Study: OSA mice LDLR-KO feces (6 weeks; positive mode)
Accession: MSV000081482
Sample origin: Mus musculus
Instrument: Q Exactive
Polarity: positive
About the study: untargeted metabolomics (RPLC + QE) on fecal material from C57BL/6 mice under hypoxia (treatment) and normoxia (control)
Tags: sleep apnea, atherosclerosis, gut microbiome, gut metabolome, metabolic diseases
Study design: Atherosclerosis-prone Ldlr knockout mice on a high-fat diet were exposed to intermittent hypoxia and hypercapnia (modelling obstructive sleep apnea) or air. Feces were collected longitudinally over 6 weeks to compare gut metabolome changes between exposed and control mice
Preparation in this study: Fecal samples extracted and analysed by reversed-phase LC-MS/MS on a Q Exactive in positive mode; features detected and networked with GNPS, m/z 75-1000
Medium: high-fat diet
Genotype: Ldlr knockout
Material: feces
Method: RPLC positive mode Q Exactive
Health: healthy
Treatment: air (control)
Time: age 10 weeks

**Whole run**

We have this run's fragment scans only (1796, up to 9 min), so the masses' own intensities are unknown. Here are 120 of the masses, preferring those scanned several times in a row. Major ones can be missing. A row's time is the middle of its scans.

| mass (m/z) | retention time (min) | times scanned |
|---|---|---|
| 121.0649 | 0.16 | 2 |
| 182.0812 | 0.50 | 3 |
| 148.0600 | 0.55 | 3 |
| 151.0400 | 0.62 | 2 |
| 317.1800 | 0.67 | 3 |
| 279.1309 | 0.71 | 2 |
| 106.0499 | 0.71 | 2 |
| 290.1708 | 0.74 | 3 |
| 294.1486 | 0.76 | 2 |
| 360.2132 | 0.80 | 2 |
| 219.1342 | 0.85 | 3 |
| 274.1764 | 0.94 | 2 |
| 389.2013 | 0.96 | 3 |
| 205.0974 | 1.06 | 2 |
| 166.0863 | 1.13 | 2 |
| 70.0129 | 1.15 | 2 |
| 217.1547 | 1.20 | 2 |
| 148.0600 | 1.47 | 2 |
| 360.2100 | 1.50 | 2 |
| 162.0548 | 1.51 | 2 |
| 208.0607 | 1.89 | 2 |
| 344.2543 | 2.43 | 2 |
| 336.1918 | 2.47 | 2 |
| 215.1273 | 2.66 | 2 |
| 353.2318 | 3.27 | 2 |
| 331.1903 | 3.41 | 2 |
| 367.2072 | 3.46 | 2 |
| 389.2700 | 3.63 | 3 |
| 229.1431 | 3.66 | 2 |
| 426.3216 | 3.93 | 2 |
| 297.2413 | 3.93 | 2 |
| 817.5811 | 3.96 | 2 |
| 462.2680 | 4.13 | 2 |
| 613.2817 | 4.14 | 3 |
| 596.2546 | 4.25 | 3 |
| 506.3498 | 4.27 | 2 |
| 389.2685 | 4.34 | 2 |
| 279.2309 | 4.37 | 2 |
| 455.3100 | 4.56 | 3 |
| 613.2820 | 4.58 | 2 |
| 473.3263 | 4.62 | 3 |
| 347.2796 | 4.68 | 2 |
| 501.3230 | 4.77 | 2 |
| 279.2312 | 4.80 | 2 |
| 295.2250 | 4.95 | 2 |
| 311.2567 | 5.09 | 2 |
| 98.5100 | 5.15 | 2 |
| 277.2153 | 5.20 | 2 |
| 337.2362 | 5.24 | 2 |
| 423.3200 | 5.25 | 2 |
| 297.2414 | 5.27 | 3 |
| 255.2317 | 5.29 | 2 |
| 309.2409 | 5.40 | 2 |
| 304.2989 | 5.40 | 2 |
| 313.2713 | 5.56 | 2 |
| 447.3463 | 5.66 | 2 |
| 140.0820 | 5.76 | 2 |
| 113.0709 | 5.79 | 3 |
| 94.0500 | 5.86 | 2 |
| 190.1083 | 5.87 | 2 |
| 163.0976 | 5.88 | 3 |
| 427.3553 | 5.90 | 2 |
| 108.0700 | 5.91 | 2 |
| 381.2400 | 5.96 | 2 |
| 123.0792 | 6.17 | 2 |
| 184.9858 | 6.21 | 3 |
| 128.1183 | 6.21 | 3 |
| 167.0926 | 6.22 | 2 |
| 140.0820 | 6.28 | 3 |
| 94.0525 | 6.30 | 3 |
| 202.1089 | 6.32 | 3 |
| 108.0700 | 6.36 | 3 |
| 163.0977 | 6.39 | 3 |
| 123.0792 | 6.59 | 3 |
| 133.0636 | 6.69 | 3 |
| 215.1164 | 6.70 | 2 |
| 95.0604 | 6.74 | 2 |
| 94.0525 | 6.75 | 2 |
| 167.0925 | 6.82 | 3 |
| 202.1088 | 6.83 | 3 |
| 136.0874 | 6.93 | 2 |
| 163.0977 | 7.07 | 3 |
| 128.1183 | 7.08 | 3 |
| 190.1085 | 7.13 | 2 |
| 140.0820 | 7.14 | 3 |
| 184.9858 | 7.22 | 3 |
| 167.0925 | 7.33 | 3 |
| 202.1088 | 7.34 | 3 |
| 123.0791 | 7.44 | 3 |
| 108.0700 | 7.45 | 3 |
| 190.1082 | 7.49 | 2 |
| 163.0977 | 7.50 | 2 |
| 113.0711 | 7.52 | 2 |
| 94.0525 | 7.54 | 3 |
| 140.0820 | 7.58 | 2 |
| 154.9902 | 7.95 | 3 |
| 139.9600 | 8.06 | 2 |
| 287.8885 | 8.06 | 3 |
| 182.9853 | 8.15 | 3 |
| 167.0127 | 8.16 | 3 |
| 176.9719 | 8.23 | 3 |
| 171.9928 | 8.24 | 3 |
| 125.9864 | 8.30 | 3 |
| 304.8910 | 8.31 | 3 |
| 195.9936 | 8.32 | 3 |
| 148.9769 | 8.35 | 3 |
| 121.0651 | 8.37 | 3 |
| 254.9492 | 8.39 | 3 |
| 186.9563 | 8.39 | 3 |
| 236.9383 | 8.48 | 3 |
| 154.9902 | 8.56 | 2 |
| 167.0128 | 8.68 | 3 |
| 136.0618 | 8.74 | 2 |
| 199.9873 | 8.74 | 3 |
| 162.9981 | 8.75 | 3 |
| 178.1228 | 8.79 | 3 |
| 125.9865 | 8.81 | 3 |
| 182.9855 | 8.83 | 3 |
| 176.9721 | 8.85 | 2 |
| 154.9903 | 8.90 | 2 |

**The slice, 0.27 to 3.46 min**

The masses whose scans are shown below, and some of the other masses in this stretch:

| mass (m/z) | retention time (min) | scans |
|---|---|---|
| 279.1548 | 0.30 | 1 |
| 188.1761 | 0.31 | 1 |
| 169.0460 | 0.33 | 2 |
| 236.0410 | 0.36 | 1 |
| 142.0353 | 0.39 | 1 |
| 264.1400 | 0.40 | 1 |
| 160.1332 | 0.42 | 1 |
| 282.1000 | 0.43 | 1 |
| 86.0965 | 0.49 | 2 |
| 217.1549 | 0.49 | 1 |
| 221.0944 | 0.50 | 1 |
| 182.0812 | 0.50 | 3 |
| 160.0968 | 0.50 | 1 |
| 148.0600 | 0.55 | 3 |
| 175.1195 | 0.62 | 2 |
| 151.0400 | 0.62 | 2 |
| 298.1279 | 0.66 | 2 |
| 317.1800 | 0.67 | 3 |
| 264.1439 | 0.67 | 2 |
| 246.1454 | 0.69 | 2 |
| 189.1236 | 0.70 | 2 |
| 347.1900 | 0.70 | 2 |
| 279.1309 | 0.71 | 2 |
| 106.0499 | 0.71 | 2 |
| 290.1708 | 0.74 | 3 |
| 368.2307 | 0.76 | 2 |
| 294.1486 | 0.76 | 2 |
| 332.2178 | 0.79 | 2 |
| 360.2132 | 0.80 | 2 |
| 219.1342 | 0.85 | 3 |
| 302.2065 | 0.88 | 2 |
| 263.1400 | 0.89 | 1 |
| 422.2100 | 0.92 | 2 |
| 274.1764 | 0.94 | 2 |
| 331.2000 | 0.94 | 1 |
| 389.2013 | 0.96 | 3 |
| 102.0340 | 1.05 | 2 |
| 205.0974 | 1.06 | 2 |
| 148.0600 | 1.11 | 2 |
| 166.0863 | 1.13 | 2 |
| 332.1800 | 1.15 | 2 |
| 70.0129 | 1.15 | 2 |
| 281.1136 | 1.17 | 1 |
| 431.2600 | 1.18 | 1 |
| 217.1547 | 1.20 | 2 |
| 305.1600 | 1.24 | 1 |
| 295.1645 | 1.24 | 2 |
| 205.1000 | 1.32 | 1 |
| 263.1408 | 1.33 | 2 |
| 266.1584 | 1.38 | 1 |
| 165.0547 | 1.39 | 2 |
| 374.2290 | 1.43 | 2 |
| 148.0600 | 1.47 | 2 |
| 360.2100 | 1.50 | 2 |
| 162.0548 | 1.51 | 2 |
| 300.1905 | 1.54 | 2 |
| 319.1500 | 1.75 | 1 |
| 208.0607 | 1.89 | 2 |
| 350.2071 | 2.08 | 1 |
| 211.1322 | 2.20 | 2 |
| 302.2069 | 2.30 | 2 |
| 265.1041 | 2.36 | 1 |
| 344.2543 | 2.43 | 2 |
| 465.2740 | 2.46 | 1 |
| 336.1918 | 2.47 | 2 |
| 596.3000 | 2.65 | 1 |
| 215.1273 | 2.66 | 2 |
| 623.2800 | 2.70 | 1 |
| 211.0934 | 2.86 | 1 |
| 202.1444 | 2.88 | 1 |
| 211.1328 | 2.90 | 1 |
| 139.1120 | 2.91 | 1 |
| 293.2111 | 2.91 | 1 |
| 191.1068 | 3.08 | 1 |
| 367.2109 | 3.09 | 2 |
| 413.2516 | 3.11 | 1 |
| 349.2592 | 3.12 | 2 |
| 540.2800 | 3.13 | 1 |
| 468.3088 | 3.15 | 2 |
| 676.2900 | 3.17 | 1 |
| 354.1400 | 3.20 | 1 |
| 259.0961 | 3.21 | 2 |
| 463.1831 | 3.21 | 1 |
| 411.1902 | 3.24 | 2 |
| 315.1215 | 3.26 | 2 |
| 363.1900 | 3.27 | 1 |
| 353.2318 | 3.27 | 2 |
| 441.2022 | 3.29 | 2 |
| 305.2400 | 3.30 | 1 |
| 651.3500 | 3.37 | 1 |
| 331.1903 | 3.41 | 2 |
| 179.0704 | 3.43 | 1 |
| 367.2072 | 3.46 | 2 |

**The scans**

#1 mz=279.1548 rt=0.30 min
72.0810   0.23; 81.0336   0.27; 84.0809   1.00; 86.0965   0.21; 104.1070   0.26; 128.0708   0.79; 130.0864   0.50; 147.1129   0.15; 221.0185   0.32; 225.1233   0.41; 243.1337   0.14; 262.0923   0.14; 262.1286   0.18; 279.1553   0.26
Likely formula C11H22N2O6 ([M+H]+, ion C11H23N2O6+). (p = 0.97).
Fragment ions:
  279.1553 C11H23N2O6+ precursor
  262.1286 C11H20NO6+ (NH3 lost)
  243.1337 C11H19N2O4+ (2 H2O lost)
  225.1233 C11H17N2O3+ (3 H2O lost)
  147.1129 C6H15N2O2+
  130.0864 C6H12NO2+
  128.0708 C6H10NO2+
  104.1070 C5H14NO+
  86.0965 C5H12N+
  84.0809 C5H10N+
  81.0336 C5H5O+
  72.0810 C4H10N+
Ranked candidates for C11H22N2O6 [M+H]+:
  NC(CCCCNCC(=O)C(O)C(O)CO)C(=O)O, p=40%
  NC(CCCCNCC1(O)OCC(O)C1O)C(=O)O, p=23%
  none of these, p=37%

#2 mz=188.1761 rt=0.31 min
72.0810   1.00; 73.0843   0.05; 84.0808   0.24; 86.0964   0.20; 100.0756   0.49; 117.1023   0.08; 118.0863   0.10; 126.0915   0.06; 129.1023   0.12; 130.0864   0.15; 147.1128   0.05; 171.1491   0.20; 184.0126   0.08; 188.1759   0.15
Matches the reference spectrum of N1-Acetylspermidine. Formula C9H21N3O, ion [M+H]+, structure CC(=O)NCCCNCCCCN.
Fragment ions:
  188.1759 C9H22N3O+ precursor
  171.1491 C9H19N2O+ (NH3 lost)
  129.1023 C6H13N2O+ (C3H9N lost)
  117.1023 C5H13N2O+ (C4H9N lost)
  100.0756 C5H10NO+ (C4H12N2 lost)
  86.0964 C5H12N+
  84.0808 C5H10N+
  72.0810 C4H10N+

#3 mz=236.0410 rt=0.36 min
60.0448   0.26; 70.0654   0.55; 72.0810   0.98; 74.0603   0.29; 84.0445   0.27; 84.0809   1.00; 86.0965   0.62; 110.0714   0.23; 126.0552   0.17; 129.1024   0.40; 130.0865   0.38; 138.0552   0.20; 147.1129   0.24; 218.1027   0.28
The ion is C6H12KN3NaO3+. Another ion of the same compound would help confirm this. (p = 0.92).
Fragment ions:
  126.0552 C6H8NO2+
  110.0714 C5H8N3+
  86.0965 C5H12N+
  84.0809 C5H10N+
  84.0445 C4H6NO+
  74.0603 C3H8NO+
  72.0810 C4H10N+
  70.0654 C4H8N+
  60.0448 C2H6NO+

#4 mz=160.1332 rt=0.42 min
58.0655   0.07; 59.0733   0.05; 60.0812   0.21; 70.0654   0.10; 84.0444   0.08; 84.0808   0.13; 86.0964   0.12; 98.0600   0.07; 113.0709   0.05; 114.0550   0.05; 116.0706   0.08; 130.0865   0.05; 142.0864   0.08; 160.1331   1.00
The ion is C8H18NO2+. (p = 1.00).
Fragment ions:
  160.1331 C8H18NO2+ precursor
  130.0865 C6H12NO2+ (C2H6 lost)
  116.0706 C5H10NO2+ (C3H8 lost)
  98.0600 C5H8NO+
  86.0964 C5H12N+ (C3H6O2 lost)
  84.0808 C5H10N+ (C3H8O2 lost)
  84.0444 C4H6NO+
  70.0654 C4H8N+ (C4H10O2 lost)
  60.0812 C3H10N+
  58.0655 C3H8N+

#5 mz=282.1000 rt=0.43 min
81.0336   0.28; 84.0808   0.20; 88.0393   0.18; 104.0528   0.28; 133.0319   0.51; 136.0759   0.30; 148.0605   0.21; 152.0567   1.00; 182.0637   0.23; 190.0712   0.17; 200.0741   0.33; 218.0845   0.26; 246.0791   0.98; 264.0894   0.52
Likely formula C10H19NO6S ([M+H]+, ion C10H20NO6S+). (p = 0.91).
Fragment ions:
  264.0894 C10H18NO5S+ (H2O lost)
  246.0791 C10H16NO4S+ (2 H2O lost)
  218.0845 C9H16NO3S+ (CH2O2 + H2O lost)
  200.0741 C9H14NO2S+
  190.0712 C7H12NO5+ (C3H8OS lost)
  182.0637 C9H12NOS+
  152.0567 C4H10NO5+
  148.0605 C5H10NO4+
  136.0759 C8H10NO+
  133.0319 C5H9O2S+
  104.0528 C4H10NS+
  88.0393 C3H6NO2+
  84.0808 C5H10N+
  81.0336 C5H5O+
Ranked candidates for C10H19NO6S [M+H]+:
  CSCCC(NC(=O)C(O)CC(O)CO)C(=O)O (in silico), p=8%
  CSCCC(NCC(=O)C(O)C(O)CO)C(=O)O, p=5%
  none of these, p=87%

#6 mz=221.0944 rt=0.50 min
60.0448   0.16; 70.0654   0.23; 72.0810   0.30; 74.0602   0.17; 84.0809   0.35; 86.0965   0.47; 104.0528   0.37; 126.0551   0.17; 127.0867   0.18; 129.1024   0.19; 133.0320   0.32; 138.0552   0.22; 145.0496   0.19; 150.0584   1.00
Likely formula C8H16N2O3S ([M+H]+, ion C8H17N2O3S+). (p = 1.00). Class: Carboxylic acids and derivatives.
Fragment ions:
  150.0584 C5H12NO2S+ (C3H5NO lost)
  138.0552 C7H8NO2+
  133.0320 C5H9O2S+ (C3H8N2O lost)
  129.1024 C6H13N2O+ (C2H4O2S lost)
  127.0867 C6H11N2O+ (C2H6O2S lost)
  126.0551 C6H8NO2+
  104.0528 C4H10NS+
  86.0965 C5H12N+
  84.0809 C5H10N+
  74.0602 C3H8NO+
  72.0810 C4H10N+
  70.0654 C4H8N+
  60.0448 C2H6NO+

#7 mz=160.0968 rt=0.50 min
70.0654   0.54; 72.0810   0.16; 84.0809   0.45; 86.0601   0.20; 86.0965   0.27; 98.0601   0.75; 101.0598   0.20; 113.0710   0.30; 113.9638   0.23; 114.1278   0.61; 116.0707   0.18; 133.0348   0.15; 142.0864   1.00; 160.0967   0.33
Likely formula C7H13NO3 ([M+H]+, ion C7H14NO3+). (p = 0.92).
Fragment ions:
  160.0967 C7H14NO3+ precursor
  142.0864 C7H12NO2+ (H2O lost)
  116.0707 C5H10NO2+ (C2H4O lost)
  101.0598 C5H9O2+ (C2H5NO lost)
  98.0601 C5H8NO+ (C2H6O2 lost)
  86.0965 C5H12N+ (C2H2O3 lost)
  86.0601 C4H8NO+ (C3H6O2 lost)
  84.0809 C5H10N+ (C2H4O3 lost)
  72.0810 C4H10N+ (C3H4O3 lost)
  70.0654 C4H8N+ (C3H6O3 lost)

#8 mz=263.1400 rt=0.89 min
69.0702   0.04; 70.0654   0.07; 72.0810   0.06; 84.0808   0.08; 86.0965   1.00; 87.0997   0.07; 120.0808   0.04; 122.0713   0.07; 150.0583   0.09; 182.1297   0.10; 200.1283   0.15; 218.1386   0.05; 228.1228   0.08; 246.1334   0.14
Level 3: C11H22N2O3S | [M+H]+ | H-Ile-Met-OH or isomer | CCC(C)C(N)C(=O)NC(CCSC)C(=O)O Could also be Leu-met (CSCCC(NC(=O)C(N)CC(C)C)C(=O)O).
Fragment ions:
  150.0583 C5H12NO2S+
  120.0808 C8H10N+
  86.0965 C5H12N+
  84.0808 C5H10N+
  72.0810 C4H10N+
  70.0654 C4H8N+
  69.0702 C5H9+

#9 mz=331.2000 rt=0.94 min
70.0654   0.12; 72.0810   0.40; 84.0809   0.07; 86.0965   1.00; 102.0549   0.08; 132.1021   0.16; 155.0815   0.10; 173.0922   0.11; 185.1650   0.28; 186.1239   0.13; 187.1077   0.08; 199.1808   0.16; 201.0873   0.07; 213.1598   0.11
Likely formula C14H26N4O5 ([M+H]+, ion C14H27N4O5+). (p = 0.92).
Fragment ions:
  213.1598 C11H21N2O2+
  201.0873 C8H13N2O4+
  199.1808 C11H23N2O+
  187.1077 C8H15N2O3+
  186.1239 C8H16N3O2+
  185.1650 C10H21N2O+
  173.0922 C7H13N2O3+
  155.0815 C7H11N2O2+
  132.1021 C6H14NO2+
  102.0549 C4H8NO2+
  86.0965 C5H12N+
  84.0809 C5H10N+
  72.0810 C4H10N+
  70.0654 C4H8N+
Ranked candidates for C14H26N4O5 [M+H]+:
  Gln-Ala-Ile, CCC(C)C(NC(=O)C(C)NC(=O)C(N)CCC(N)=O)C(=O)O, p=6%
  Gln-Ala-Leu, CC(C)CC(NC(=O)C(C)NC(=O)C(N)CCC(N)=O)C(=O)O, p=5%
  none of these, p=89%

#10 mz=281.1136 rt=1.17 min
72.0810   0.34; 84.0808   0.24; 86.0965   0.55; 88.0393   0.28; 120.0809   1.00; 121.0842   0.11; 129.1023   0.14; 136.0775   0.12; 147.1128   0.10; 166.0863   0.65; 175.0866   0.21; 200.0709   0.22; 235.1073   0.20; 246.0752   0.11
Level 3: C13H16N2O5 | [M+H]+ | Asp-Phe or isomer | NC(CC(=O)O)C(=O)NC(Cc1ccccc1)C(=O)O.
Fragment ions:
  246.0752 C13H12NO4+ (H2O + NH3 lost)
  235.1073 C12H15N2O3+ (CH2O2 lost)
  200.0709 C12H10NO2+
  175.0866 C10H11N2O+
  166.0863 C9H12NO2+
  120.0809 C8H10N+
  88.0393 C3H6NO2+

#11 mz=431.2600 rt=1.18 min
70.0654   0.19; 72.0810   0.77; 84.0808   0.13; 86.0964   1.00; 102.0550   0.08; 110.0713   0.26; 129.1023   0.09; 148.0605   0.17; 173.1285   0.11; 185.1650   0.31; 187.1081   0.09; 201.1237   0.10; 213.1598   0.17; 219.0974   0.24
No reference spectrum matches. No formula scored well. Fragments with one fitting formula: 102.0550 C4H8NO2+, 86.0964 C5H12N+, 84.0808 C5H10N+, 72.0810 C4H10N+, 70.0654 C4H8N+.

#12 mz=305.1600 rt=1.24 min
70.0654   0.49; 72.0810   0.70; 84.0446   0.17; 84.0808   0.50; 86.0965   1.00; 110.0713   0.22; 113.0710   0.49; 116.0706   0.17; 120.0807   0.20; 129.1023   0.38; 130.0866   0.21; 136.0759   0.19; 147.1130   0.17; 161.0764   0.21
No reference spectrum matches. Formula candidates: C15H21N4O3+, score 0.13. Fragments with one fitting formula: 120.0807 C8H10N+, 116.0706 C5H10NO2+, 113.0710 C5H9N2O+, 86.0965 C5H12N+, 84.0808 C5H10N+, 84.0446 C4H6NO+, 72.0810 C4H10N+, 70.0654 C4H8N+.

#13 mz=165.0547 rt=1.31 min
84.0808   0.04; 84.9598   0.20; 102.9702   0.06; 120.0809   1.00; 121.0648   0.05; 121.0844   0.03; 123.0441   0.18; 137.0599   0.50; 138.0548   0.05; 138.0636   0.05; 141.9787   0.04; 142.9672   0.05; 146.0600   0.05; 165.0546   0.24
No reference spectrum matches. No formula scored well. Mass differences fit CO to 137.0599, C2H2O to 123.0441.

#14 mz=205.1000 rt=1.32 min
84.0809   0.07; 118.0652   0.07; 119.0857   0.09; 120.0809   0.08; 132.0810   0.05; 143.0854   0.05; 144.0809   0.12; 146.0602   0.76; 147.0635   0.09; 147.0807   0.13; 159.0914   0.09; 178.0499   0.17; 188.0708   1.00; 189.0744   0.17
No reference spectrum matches. No formula scored well. Fragments with one fitting formula: 143.0854 C11H11+, 84.0809 C5H10N+.

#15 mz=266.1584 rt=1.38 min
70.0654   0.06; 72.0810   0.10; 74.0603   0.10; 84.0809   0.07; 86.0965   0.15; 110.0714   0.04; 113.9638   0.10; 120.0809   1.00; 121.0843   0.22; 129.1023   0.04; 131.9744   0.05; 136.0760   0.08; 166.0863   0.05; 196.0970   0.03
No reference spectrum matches. Formula candidates: C11H24NO6+, score 0.21; C15H24NOS+, score 0.11. Mass differences fit C6H12O6 to 86.0965. Fragments with one fitting formula: 120.0809 C8H10N+, 86.0965 C5H12N+, 84.0809 C5H10N+, 74.0603 C3H8NO+, 72.0810 C4H10N+, 70.0654 C4H8N+.

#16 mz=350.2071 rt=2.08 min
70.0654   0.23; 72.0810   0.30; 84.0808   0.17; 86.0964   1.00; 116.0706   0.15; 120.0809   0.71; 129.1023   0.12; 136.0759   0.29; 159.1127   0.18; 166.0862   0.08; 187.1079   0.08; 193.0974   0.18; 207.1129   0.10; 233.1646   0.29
Likely formula C18H27N3O4 ([M+H]+, ion C18H28N3O4+). (p = 0.97).
Fragment ions:
  233.1646 C14H21N2O+
  207.1129 C11H15N2O2+
  193.0974 C10H13N2O2+
  187.1079 C8H15N2O3+
  166.0862 C9H12NO2+
  159.1127 C7H15N2O2+
  136.0759 C8H10NO+
  129.1023 C6H13N2O+
  120.0809 C8H10N+
  116.0706 C5H10NO2+
  86.0964 C5H12N+
  84.0808 C5H10N+
  72.0810 C4H10N+
  70.0654 C4H8N+
Ranked candidates for C18H27N3O4 [M+H]+:
  Leu-Ala-Phe, CC(C)CC(N)C(=O)NC(C)C(=O)NC(Cc1ccccc1)C(=O)O, p=10%
  Ile-Ala-Phe, CCC(C)C(N)C(=O)NC(C)C(=O)NC(Cc1ccccc1)C(=O)O, p=3%
  none of these, p=87%

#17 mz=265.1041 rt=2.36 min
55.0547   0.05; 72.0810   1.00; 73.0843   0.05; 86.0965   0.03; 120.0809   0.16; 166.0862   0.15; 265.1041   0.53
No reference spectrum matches. No formula scored well. Fragments with one fitting formula: 120.0809 C8H10N+, 72.0810 C4H10N+.

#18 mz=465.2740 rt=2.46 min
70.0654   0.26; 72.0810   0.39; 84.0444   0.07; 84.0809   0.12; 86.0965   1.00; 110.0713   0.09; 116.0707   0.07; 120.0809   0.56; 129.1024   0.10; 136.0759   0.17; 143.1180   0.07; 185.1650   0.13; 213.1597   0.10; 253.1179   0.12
Best ion formula, uncertain: C23H37N4O6+. (p = 0.71).
Fragment ions:
  253.1179 C12H17N2O4+
  213.1597 C11H21N2O2+
  185.1650 C10H21N2O+
  143.1180 C7H15N2O+
  136.0759 C8H10NO+
  129.1024 C6H13N2O+
  120.0809 C8H10N+
  116.0707 C5H10NO2+
  110.0713 C5H8N3+
  86.0965 C5H12N+
  84.0809 C5H10N+
  84.0444 C4H6NO+
  72.0810 C4H10N+
  70.0654 C4H8N+

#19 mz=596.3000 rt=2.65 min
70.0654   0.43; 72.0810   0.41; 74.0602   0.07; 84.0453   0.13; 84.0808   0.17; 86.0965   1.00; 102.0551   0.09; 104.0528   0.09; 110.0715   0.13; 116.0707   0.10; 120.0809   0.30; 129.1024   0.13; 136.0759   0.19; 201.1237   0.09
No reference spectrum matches. No formula scored well. Fragments with one fitting formula: 120.0809 C8H10N+, 116.0707 C5H10NO2+, 102.0551 C4H8NO2+, 86.0965 C5H12N+, 84.0808 C5H10N+, 84.0453 C4H6NO+, 74.0602 C3H8NO+, 72.0810 C4H10N+, 70.0654 C4H8N+.

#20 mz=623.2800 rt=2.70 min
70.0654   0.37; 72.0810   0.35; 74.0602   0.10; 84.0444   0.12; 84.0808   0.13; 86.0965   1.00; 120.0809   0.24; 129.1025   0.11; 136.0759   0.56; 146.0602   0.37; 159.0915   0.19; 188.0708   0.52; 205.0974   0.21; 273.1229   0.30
Best ion formula, uncertain: C31H39N6O8+. This scan alone may not settle the call. (p = 0.75).
Fragment ions:
  273.1229 C15H17N2O3+
  205.0974 C11H13N2O2+
  188.0708 C11H10NO2+
  159.0915 C10H11N2+
  146.0602 C9H8NO+
  136.0759 C8H10NO+
  129.1025 C6H13N2O+
  120.0809 C8H10N+
  86.0965 C5H12N+
  84.0808 C5H10N+
  84.0444 C4H6NO+
  74.0602 C3H8NO+
  72.0810 C4H10N+
  70.0654 C4H8N+

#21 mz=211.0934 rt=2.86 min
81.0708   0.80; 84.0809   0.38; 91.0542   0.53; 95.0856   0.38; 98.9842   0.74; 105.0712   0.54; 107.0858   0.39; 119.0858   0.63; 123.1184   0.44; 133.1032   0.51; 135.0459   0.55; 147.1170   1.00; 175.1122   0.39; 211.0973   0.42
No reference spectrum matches. No formula scored well. Fragments with one fitting formula: 95.0856 C7H11+, 81.0708 C6H9+.

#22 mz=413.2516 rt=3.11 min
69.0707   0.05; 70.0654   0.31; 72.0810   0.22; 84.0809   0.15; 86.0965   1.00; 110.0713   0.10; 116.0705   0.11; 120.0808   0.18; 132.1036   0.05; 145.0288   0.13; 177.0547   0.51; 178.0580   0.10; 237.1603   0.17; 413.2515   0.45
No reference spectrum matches. No formula scored well. Fragments with one fitting formula: 120.0808 C8H10N+, 116.0705 C5H10NO2+, 86.0965 C5H12N+, 84.0809 C5H10N+, 72.0810 C4H10N+, 70.0654 C4H8N+, 69.0707 C5H9+.

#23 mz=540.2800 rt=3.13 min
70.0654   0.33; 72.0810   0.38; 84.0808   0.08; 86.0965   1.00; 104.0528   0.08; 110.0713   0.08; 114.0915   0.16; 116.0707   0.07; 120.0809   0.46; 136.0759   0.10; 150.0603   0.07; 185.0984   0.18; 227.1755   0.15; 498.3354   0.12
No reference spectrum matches. No formula scored well. Fragments with one fitting formula: 120.0809 C8H10N+, 116.0707 C5H10NO2+, 86.0965 C5H12N+, 84.0808 C5H10N+, 72.0810 C4H10N+, 70.0654 C4H8N+.

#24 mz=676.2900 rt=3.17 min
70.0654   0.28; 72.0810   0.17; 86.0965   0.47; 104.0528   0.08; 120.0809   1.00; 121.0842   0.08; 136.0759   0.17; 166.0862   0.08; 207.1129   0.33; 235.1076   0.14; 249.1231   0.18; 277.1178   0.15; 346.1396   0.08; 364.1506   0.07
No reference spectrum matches. No formula scored well. Fragments with one fitting formula: 120.0809 C8H10N+, 86.0965 C5H12N+, 72.0810 C4H10N+, 70.0654 C4H8N+.

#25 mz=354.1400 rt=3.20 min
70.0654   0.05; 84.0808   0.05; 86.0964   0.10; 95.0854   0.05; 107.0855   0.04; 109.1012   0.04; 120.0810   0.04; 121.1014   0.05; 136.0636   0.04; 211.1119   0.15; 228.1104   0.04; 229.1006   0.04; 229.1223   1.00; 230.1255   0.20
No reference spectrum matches. No formula scored well. Fragments with one fitting formula: 86.0964 C5H12N+, 84.0808 C5H10N+.

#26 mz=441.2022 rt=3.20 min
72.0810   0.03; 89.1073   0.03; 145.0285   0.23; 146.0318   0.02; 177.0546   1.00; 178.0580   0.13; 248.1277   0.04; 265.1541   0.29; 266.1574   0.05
Diferuloyl putrescine, C24H28N2O6, [M+H]+, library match (level 2). SMILES COc1cc(C=CC(=O)NCCCCNC(=O)C=Cc2ccc(O)c(OC)c2)ccc1O. Belongs to Phenols.
Fragment ions:
  265.1541 C14H21N2O3+
  248.1277 C14H18NO3+
  177.0546 C10H9O3+ feruloyl acylium
  145.0285 C9H5O2+

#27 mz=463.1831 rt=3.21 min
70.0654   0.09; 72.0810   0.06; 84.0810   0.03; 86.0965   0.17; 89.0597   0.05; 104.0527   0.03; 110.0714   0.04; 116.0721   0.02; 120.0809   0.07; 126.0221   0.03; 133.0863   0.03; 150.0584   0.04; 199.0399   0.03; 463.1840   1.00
Appears at about the same time as scan 26, and together they fit one molecule, C24H28N2O6, as [M+H]+ there and [M+Na]+ here. [M+Na]+ of C24H28N2O6, probably Diferuloyl putrescine, COc1cc(C=CC(=O)NCCCCNC(=O)C=Cc2ccc(O)c(OC)c2)ccc1O. (p = 0.89). Class: Cinnamic acids and derivatives. Another ion of the same compound would help confirm this.
Fragment ions:
  463.1840 C24H28N2NaO6+ precursor
  199.0399 C12H7O3+
  120.0809 C8H10N+
  86.0965 C5H12N+
  84.0810 C5H10N+
  72.0810 C4H10N+
  70.0654 C4H8N+

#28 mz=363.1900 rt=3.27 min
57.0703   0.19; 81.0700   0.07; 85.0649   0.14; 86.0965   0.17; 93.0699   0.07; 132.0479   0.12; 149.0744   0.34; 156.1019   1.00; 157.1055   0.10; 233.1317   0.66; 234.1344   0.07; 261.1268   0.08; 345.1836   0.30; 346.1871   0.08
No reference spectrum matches. No formula scored well. Fragments with one fitting formula: 93.0699 C7H9+, 86.0965 C5H12N+, 81.0700 C6H9+, 57.0703 C4H9+.

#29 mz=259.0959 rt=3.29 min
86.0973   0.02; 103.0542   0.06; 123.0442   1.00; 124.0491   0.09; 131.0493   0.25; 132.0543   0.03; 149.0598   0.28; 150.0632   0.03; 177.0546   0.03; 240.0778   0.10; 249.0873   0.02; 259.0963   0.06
Likely formula C15H14O4 ([M+H]+, ion C15H15O4+). (p = 0.85).
Fragment ions:
  259.0963 C15H15O4+ precursor
  149.0598 C9H9O2+
  131.0493 C9H7O+
  123.0442 C7H7O2+
  103.0542 C8H7+

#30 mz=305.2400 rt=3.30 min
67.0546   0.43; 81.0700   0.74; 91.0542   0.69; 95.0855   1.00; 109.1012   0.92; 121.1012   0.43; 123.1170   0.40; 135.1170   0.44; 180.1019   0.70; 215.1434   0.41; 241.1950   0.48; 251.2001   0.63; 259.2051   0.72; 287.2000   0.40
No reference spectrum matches. No formula scored well. Fragments with one fitting formula: 95.0855 C7H11+, 91.0542 C7H7+, 81.0700 C6H9+, 67.0546 C5H7+.

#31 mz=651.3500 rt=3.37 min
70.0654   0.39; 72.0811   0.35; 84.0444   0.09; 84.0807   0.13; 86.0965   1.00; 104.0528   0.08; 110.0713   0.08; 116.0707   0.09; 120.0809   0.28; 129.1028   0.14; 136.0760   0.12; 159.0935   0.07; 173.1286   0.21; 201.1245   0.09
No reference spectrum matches. No formula scored well. Fragments with one fitting formula: 120.0809 C8H10N+, 116.0707 C5H10NO2+, 86.0965 C5H12N+, 84.0807 C5H10N+, 84.0444 C4H6NO+, 72.0811 C4H10N+, 70.0654 C4H8N+.

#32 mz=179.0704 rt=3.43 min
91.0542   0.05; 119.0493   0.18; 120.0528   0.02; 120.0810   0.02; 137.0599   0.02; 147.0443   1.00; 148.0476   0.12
Tentatively Methyl 4-hydroxycinnamate, COC(=O)C=Cc1ccc(O)cc1 (C10H10O3, [M+H]+). (p = 0.66). Class: Cinnamic acids and derivatives.
Fragment ions:
  147.0443 C9H7O2+ (CH4O lost)
  119.0493 C8H7O+ (C2H4O2 lost)
  91.0542 C7H7+ (C3H4O3 lost)
Ranked candidates for C10H10O3 [M+H]+:
  Methyl 4-hydroxycinnamate, COC(=O)C=Cc1ccc(O)cc1, p=66%
  methyl (2E)-3-(3-hydroxyphenyl)acrylate, COC(=O)C=Cc1cccc(O)c1, p=4%
  none of these, p=30%

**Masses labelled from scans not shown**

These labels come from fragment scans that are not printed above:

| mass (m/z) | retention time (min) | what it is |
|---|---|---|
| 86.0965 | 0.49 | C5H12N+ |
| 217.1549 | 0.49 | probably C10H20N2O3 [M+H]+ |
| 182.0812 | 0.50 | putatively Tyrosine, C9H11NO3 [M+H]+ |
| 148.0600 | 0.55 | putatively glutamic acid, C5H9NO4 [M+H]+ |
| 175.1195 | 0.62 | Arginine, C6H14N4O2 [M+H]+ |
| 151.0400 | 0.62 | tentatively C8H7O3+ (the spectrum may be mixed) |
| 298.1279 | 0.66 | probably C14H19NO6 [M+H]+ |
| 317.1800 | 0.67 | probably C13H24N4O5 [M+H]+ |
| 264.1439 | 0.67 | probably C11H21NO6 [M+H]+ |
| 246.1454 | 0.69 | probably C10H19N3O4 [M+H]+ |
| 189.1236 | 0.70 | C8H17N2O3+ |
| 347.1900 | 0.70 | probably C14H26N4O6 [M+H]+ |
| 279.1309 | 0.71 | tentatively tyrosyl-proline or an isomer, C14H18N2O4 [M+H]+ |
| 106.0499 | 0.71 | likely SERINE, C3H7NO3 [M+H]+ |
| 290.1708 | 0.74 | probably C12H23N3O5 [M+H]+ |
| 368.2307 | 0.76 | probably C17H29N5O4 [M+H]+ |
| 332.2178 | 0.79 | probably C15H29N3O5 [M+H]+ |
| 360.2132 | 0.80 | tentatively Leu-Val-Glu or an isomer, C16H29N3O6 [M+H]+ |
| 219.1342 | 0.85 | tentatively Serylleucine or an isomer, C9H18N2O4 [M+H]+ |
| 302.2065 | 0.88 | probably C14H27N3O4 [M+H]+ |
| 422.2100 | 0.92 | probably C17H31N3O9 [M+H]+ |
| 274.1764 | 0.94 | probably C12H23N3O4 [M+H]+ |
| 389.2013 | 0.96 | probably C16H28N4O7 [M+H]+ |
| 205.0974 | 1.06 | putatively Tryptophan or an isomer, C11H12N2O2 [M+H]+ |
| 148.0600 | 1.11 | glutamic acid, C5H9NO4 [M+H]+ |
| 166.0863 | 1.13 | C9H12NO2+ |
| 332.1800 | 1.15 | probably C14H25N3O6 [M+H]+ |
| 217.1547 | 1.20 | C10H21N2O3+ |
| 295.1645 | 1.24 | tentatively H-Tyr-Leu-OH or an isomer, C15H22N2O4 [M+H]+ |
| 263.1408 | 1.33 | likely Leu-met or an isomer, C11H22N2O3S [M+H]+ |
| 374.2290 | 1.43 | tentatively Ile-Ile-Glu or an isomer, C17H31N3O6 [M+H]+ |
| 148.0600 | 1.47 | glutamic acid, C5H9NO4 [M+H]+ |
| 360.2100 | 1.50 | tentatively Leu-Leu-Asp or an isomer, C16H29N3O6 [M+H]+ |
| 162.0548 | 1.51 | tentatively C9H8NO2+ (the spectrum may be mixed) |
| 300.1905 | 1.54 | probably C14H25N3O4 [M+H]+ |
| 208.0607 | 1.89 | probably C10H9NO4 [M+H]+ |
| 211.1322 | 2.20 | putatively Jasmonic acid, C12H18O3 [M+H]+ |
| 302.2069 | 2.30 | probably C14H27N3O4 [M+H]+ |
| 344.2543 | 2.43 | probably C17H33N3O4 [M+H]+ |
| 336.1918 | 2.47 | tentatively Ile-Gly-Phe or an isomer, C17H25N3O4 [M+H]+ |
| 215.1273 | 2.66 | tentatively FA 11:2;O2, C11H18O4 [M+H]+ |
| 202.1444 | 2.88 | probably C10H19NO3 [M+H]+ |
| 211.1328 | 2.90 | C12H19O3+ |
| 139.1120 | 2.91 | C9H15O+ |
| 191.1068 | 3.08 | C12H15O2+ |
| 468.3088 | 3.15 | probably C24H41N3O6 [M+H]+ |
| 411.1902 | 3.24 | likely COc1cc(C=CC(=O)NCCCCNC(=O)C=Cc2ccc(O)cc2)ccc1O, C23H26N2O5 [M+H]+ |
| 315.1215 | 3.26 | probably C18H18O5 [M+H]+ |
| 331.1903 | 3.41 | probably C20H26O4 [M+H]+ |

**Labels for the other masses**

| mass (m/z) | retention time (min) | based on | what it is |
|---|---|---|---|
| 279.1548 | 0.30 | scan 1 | probably C11H22N2O6 [M+H]+ |
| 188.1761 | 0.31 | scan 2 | putatively N1-Acetylspermidine, C9H21N3O [M+H]+ |
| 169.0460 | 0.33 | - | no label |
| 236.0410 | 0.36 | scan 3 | probably C6H12KN3NaO3+ |
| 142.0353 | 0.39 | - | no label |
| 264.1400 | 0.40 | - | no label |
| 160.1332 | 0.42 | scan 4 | C8H18NO2+ |
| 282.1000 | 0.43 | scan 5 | probably C10H19NO6S [M+H]+ |
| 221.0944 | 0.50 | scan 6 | probably C8H16N2O3S [M+H]+ |
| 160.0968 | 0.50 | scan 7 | probably C7H13NO3 [M+H]+ |
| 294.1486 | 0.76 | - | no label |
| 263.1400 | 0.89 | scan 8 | tentatively H-Ile-Met-OH or an isomer, C11H22N2O3S [M+H]+ |
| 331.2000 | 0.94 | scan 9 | probably C14H26N4O5 [M+H]+ |
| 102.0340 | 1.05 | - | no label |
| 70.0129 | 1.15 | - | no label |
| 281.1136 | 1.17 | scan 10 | tentatively Asp-Phe or an isomer, C13H16N2O5 [M+H]+ |
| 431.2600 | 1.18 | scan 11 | no label |
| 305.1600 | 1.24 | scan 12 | no label |
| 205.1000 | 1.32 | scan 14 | no label |
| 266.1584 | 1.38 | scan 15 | no label |
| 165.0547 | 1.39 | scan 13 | no label |
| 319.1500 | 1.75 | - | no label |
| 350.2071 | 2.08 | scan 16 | probably C18H27N3O4 [M+H]+ |
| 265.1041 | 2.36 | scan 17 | no label |
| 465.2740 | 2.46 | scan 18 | tentatively C23H37N4O6+ |
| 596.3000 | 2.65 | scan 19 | no label |
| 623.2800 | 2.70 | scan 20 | tentatively C31H39N6O8+ |
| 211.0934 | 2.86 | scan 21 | no label |
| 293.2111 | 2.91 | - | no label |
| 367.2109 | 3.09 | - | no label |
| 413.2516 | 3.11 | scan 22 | no label |
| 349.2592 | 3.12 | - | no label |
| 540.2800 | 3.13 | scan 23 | no label |
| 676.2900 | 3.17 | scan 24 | no label |
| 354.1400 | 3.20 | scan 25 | no label |
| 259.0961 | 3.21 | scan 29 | probably C15H14O4 [M+H]+ |
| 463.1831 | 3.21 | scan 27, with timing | probably [M+Na]+ of the molecule that gives 441.2022 (putatively Diferuloyl putrescine) |
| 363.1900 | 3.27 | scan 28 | no label |
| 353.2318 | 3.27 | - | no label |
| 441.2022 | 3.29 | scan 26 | putatively Diferuloyl putrescine, C24H28N2O6 [M+H]+ |
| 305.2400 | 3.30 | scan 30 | no label |
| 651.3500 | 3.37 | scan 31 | no label |
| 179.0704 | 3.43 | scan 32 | tentatively Methyl 4-hydroxycinnamate, C10H10O3 [M+H]+ |
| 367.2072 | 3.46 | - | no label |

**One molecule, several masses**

- At 3.29 min, 2 masses probably come from one molecule, putatively Diferuloyl putrescine (C24H28N2O6): 441.2022 [M+H]+ and 463.1831 [M+Na]+.